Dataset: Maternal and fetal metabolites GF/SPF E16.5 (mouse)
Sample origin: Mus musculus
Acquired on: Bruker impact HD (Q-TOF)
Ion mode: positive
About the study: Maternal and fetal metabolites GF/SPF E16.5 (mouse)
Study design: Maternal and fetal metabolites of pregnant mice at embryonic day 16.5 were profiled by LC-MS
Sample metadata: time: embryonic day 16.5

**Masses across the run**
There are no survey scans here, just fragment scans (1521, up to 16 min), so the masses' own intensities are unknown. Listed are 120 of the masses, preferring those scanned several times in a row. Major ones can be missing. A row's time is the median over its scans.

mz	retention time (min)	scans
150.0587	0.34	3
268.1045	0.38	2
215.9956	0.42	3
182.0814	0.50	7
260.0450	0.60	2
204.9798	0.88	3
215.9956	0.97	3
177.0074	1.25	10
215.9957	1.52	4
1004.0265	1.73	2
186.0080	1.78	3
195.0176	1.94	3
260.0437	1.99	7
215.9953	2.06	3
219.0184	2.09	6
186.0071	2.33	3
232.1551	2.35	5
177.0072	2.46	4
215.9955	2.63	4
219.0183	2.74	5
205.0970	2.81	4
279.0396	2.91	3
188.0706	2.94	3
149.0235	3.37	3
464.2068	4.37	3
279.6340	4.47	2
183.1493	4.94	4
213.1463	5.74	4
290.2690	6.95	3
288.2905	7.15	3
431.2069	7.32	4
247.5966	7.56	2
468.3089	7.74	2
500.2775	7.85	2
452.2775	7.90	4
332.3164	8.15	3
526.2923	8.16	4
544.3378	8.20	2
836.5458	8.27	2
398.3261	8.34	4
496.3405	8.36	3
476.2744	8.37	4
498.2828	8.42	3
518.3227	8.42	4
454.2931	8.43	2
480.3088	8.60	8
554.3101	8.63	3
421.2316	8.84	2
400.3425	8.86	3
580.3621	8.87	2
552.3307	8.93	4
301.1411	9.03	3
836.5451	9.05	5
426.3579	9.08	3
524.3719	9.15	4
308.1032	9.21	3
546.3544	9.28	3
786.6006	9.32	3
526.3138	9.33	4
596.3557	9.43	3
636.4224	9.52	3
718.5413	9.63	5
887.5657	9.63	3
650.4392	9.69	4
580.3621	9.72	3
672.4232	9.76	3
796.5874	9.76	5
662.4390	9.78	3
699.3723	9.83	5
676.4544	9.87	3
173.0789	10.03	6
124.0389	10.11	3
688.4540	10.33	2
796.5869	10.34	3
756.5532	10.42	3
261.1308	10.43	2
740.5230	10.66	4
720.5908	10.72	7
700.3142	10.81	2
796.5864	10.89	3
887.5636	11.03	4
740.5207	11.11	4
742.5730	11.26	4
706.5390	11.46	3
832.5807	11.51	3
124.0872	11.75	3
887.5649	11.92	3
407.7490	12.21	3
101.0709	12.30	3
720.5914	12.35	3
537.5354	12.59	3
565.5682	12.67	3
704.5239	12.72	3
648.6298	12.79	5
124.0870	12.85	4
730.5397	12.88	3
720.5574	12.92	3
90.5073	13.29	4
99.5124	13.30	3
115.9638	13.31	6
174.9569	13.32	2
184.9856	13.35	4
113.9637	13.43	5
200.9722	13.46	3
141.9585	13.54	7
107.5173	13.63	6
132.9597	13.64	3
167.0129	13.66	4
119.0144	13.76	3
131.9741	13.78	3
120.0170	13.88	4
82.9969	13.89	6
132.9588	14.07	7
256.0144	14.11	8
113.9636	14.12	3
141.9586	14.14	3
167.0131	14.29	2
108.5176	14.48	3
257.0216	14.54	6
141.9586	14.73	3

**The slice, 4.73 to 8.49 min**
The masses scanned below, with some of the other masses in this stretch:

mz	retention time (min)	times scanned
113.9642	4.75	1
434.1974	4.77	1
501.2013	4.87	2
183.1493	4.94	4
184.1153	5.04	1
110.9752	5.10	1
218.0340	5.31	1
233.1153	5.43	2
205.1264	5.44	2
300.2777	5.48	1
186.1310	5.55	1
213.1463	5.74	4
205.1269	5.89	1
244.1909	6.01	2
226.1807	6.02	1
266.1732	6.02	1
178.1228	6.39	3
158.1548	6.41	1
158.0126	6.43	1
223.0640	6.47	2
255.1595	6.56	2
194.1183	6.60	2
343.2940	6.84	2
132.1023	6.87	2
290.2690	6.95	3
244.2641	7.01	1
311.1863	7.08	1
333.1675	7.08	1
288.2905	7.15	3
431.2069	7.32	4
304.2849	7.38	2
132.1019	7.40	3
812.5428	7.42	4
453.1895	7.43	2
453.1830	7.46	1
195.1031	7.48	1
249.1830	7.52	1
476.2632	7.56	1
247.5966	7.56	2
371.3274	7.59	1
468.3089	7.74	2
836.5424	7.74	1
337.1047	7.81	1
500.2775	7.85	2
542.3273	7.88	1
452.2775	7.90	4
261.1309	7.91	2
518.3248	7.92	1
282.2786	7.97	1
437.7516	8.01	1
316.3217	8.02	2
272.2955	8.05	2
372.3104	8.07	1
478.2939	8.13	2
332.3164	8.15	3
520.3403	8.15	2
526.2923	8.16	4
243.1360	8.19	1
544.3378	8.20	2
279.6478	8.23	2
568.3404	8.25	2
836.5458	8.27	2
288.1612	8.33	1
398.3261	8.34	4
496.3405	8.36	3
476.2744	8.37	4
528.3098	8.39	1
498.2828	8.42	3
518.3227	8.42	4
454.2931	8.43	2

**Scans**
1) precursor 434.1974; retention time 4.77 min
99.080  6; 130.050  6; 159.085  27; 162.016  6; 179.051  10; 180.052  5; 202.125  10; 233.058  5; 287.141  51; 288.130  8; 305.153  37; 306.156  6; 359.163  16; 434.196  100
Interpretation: Likely formula C18H31N3O7S ([M+H]+, ion C18H32N3O7S+).

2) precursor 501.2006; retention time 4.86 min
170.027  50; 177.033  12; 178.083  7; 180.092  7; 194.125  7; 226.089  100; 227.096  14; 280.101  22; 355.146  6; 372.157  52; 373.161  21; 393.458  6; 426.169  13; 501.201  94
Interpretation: Likely formula C21H32N4O8S ([M+H]+, ion C21H33N4O8S+). This scan alone may not settle the call.
Peaks: 177.033: C5H9N2O3S+ | 178.083: C5H12N3O4+ | 226.089: C9H14N4OS+• | 227.096: C8H19O5S+ | 280.101: C14H18NO3S+ | 501.201: C21H33N4O8S+ precursor

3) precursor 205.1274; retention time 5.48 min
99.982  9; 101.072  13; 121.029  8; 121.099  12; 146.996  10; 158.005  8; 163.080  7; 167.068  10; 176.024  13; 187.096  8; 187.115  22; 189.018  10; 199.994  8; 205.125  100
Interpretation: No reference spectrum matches. No confident formula. Precursor loses C3H6 to 163.080.

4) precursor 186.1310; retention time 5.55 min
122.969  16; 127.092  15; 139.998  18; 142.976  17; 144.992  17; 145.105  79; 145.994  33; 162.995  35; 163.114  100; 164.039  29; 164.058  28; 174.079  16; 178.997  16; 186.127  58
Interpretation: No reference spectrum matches. No confident formula.

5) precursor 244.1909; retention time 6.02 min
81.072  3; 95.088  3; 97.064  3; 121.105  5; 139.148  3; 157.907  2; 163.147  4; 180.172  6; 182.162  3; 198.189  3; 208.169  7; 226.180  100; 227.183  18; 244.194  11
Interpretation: Likely formula C13H25NO3 ([M+H]+, ion C13H26NO3+). This scan alone may not settle the call.
Peaks: 208.169: C13H22NO+ (2 H2O lost) | 226.180: C13H24NO2+ (H2O lost) | 244.194: C13H26NO3+ precursor
Ranked candidates for C13H25NO3 [M+H]+: N-Undecanoylglycine, CCCCCCCCCCC(=O)NCC(=O)O: 31% | not listed: 69%

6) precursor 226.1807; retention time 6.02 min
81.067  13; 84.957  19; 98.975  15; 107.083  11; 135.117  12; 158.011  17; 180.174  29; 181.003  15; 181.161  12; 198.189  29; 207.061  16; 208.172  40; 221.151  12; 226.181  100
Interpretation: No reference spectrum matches. No confident formula. Precursor loses CH3NO to 181.161, C3H9NO2 to 135.117.

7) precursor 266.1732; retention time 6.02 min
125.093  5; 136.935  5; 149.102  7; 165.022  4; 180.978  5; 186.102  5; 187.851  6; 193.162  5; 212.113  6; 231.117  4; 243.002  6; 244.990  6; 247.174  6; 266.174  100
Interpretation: Comes out with scan 5, and together they fit one molecule, C13H25NO3, as [M+H]+ there and [M+Na]+ here. The ion is then C13H25NNaO3+.

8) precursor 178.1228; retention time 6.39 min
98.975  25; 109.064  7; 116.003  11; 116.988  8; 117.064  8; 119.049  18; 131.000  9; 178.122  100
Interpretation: Best ion formula, uncertain: C11H16NO+.

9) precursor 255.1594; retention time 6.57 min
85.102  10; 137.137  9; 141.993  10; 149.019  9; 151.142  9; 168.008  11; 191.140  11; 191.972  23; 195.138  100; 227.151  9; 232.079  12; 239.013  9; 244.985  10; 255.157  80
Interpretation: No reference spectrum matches. Formula candidates: C14H23O4+ 0.24. Precursor loses C2H4O2 to 195.138.

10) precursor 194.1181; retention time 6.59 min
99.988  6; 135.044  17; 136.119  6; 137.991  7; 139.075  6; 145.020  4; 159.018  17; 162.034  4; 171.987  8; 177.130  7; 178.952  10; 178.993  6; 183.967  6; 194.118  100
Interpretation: Best ion formula, uncertain: C11H16NO2+. This scan alone may not settle the call.

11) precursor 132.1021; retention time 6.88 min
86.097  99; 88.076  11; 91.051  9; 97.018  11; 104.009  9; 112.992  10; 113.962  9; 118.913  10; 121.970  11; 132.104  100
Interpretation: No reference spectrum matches. Formula candidates: C6H14NO2+ 0.48. Precursor loses CH2O2 to 86.097.

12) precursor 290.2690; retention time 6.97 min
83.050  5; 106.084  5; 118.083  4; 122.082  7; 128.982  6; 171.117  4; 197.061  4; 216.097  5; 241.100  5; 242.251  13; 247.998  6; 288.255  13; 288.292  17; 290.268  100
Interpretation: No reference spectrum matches. No confident formula.

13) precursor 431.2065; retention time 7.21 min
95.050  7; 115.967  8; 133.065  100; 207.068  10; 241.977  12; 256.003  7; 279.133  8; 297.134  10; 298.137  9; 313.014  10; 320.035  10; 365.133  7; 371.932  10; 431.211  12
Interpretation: Best ion formula, uncertain: C24H31O7+.
Peaks: 95.050: C6H7O+ | 133.065: C9H9O+ | 297.134: C15H21O6+ | 431.211: C24H31O7+ precursor

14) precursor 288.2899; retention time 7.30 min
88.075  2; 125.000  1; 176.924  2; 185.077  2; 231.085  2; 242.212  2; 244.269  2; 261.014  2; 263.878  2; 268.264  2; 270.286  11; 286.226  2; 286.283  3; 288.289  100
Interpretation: Best ion formula, uncertain: C17H38NO2+.

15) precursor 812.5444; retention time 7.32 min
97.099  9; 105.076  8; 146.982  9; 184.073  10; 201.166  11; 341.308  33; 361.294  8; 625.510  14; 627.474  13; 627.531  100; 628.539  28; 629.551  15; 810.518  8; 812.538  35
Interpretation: Ion formula C44H79NO10P+; adduct and structure open.

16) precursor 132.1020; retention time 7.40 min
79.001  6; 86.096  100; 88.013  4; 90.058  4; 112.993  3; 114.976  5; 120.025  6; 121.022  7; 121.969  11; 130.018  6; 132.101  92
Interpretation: Likely formula C6H13NO2 ([M+H]+, ion C6H14NO2+).
Peaks: 86.096: C5H12N+ (CH2O2 lost) | 132.101: C6H14NO2+ precursor
Ranked candidates for C6H13NO2 [M+H]+: Leucine, CC(C)CC(N)C(=O)O: 24% | Isoleucine, CCC(C)C(N)C(=O)O: 7% | not listed: 69%

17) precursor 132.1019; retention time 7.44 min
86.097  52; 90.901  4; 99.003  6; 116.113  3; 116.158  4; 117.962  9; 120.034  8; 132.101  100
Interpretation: Likely formula C6H13NO2 ([M+H]+, ion C6H14NO2+).
Peaks: 86.097: C5H12N+ (CH2O2 lost) | 132.101: C6H14NO2+ precursor
Ranked candidates for C6H13NO2 [M+H]+: Isoleucine, CCC(C)C(N)C(=O)O: 18% | Leucine, CC(C)CC(N)C(=O)O: 6% | not listed: 76%

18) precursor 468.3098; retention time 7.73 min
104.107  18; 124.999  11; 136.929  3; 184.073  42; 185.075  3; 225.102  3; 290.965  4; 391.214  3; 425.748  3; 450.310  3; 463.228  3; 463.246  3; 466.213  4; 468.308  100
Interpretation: LPC 14:0, C22H46NO7P, [M+H]+; lysophosphatidylcholine by its class-specific fragments.
Peaks: 104.107: C5H14NO+ | 124.999: C2H6O4P+ | 468.308: C22H47NO7P+ precursor

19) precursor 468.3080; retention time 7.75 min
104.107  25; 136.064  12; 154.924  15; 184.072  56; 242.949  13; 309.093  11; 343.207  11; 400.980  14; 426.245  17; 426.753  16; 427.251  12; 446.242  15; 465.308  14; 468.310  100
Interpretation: Best ion formula, uncertain: C22H47NO7P+. Much of the strong signal is not assigned to this ion.

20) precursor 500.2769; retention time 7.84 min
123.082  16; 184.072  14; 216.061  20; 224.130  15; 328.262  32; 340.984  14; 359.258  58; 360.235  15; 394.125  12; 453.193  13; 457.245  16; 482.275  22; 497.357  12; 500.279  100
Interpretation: Best ion formula, uncertain: C25H43NO7P+. This scan alone may not settle the call.

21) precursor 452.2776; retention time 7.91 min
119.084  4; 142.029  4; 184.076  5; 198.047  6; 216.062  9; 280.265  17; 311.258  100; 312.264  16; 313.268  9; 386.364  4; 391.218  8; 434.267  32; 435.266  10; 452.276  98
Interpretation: LPE 16:1, C21H42NO7P, [M+H]+; lysophosphatidylethanolamine by its class-specific fragments.
Peaks: 280.265: C18H34NO+ | 434.267: C21H41NO6P+ (H2O lost) | 452.276: C21H43NO7P+ precursor

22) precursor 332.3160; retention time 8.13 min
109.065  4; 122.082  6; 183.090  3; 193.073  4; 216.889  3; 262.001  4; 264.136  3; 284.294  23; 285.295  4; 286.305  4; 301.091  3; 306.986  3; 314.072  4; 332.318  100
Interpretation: Ion formula C19H42NO3+; adduct and structure open. This scan alone may not settle the call.

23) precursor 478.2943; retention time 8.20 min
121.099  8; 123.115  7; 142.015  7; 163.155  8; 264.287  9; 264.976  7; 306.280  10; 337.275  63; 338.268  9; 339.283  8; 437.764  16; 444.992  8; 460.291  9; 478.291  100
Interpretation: Formula only (level 4): ion C23H45NO7P+; adduct uncertain.
Peaks: 142.015: C5H4NO4+ | 306.280: C20H36NO+ | 337.275: C21H37O3+ | 478.291: C23H45NO7P+ precursor

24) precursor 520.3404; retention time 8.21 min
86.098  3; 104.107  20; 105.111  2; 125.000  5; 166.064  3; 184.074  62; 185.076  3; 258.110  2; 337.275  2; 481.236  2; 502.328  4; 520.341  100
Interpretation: [M+H]+ of LPC 18:2, C26H50NO7P (rule-based lipid annotation). Double-bond position and branching are not determined.
Peaks: 86.098: C5H12N+ | 104.107: C5H14NO+ | 125.000: C2H6O4P+ | 166.064: C5H13NO3P+ | 184.074: C5H15NO4P+ | 520.341: C26H51NO7P+ precursor

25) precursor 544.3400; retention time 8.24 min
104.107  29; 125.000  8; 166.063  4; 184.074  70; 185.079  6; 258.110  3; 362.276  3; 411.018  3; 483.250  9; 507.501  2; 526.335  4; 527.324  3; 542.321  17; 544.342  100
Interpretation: Level 3: LPC 20:4 | C28H50NO7P | [M+H]+.
Peaks: 104.107: C5H14NO+ | 125.000: C2H6O4P+ | 166.063: C5H13NO3P+ | 184.074: C5H15NO4P+ | 544.342: C28H51NO7P+ precursor

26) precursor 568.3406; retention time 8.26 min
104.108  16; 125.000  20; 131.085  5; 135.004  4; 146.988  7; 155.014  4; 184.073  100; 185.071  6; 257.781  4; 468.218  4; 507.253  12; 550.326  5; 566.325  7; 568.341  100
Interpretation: Fragments are those of a lysophosphatidylcholine. Mass fits LPC 22:6, C30H50NO7P, as [M+H]+.
Peaks: 125.000: C2H6O4P+ | 131.085: C10H11+ | 184.073: C5H15NO4P+ | 568.341: C30H51NO7P+ precursor

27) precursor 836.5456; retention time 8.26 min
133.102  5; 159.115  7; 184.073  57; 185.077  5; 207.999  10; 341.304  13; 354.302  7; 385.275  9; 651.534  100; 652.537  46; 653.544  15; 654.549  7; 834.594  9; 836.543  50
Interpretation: [M+H]+ of PS 40:6, C46H78NO10P (rule-based lipid annotation).
Peaks: 133.102: C10H13+ | 354.302: C21H40NO3+ | 385.275: C25H37O3+ | 836.543: C46H79NO10P+ precursor

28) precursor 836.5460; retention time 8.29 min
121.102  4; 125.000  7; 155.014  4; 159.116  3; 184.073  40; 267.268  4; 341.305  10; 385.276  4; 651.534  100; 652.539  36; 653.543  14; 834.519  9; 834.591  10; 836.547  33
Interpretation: phosphatidylserine; PS 40:6; C46H78NO10P; [M+H]+.
Peaks: 267.268: C18H35O+ | 341.305: C21H41O3+ | 385.276: C25H37O3+ | 836.547: C46H79NO10P+ precursor

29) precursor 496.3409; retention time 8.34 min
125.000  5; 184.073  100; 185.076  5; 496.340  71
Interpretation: Ion formula C24H51NO7P+; adduct and structure open. Likely class: Glycerophospholipids.
Peaks: 125.000: C2H6O4P+ | 184.073: C5H15NO4P+ | 496.340: C24H51NO7P+ precursor

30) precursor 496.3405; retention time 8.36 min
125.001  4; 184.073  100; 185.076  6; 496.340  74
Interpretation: Ion formula C24H51NO7P+; adduct and structure open. Likely class: Glycerophospholipids.
Peaks: 184.073: C5H15NO4P+ | 496.340: C24H51NO7P+ precursor

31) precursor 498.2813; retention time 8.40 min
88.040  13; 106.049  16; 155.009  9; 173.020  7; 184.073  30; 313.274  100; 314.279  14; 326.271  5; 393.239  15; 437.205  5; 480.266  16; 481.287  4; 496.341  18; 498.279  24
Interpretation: Tentatively the lipid LPS 16:0 (C22H44NO9P, [M+H]+).
Peaks: 88.040: C3H6NO2+ | 106.049: C3H8NO3+ | 313.274: C19H37O3+ | 326.271: C19H36NO3+ | 498.279: C22H45NO9P+ precursor

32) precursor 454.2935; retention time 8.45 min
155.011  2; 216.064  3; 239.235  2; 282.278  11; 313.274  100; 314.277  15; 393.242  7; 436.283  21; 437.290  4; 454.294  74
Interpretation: [M+H]+ of LPE 16:0, C21H44NO7P (rule-based lipid annotation).
Peaks: 313.274: C19H37O3+ | 393.242: C19H38O6P+ (C2H7NO lost) | 436.283: C21H43NO6P+ (H2O lost) | 454.294: C21H45NO7P+ precursor

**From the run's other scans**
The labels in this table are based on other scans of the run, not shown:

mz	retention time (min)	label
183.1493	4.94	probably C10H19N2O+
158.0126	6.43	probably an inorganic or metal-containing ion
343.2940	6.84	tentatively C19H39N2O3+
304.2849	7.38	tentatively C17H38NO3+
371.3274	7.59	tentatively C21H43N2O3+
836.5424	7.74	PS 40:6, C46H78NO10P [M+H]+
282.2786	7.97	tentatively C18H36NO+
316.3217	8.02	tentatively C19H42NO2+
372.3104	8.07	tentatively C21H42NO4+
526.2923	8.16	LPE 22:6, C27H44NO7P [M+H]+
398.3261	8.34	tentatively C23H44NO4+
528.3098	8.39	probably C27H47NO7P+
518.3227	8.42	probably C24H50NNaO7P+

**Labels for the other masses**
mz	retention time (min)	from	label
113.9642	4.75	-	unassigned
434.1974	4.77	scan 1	probably C18H31N3O7S [M+H]+
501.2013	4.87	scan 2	probably C21H32N4O8S [M+H]+
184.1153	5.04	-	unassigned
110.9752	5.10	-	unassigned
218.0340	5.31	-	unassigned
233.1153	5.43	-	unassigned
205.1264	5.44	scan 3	unassigned
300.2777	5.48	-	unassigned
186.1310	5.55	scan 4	unassigned
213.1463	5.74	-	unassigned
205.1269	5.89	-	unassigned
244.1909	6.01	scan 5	probably C13H25NO3 [M+H]+
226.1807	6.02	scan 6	unassigned
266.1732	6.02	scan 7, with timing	probably [M+Na]+ of the molecule that gives 244.1909 (C13H25NO3)
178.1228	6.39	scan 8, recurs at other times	tentatively C11H16NO+ (perhaps background, or a peak's tail)
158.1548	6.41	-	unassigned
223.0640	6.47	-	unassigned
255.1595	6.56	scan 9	unassigned
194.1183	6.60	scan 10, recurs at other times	tentatively C11H16NO2+ (perhaps background, or a peak's tail)
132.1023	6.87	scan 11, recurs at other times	unassigned (perhaps background, or a peak's tail)
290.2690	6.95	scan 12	unassigned
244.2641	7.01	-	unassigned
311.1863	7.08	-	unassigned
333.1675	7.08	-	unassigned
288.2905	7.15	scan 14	tentatively C17H38NO2+
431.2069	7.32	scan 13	tentatively C24H31O7+
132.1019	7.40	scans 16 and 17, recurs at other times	probably C6H13NO2 [M+H]+ (perhaps background, or a peak's tail)
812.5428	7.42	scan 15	probably C44H79NO10P+
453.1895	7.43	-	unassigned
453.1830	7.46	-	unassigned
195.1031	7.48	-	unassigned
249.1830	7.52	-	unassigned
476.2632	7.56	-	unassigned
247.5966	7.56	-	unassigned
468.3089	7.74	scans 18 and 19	LPC 14:0, C22H46NO7P [M+H]+
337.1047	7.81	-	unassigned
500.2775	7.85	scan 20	tentatively C25H43NO7P+
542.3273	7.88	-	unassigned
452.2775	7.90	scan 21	LPE 16:1, C21H42NO7P [M+H]+
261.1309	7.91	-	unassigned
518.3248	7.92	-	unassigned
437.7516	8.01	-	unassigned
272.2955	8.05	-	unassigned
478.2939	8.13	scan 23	C23H45NO7P+
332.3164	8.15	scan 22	probably C19H42NO3+
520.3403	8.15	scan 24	LPC 18:2, C26H50NO7P [M+H]+
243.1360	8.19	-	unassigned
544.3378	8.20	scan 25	LPC 20:4, C28H50NO7P [M+H]+
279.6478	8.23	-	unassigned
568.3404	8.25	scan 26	LPC 22:6, C30H50NO7P [M+H]+
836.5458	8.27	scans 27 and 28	PS 40:6, C46H78NO10P [M+H]+
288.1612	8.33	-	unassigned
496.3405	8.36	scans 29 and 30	C24H51NO7P+
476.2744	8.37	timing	probably [M+Na]+ of the molecule that gives 454.2931 (LPE 16:0)
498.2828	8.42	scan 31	tentatively LPS 16:0, C22H44NO9P [M+H]+
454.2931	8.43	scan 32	LPE 16:0, C21H44NO7P [M+H]+

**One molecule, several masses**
- At 6.01 min, 2 masses probably come from one molecule, C13H25NO3: 244.1909 [M+H]+ and 266.1732 [M+Na]+.
- At 8.43 min, 2 masses probably come from one molecule, LPE 16:0 (C21H44NO7P): 454.2931 [M+H]+ and 476.2744 [M+Na]+.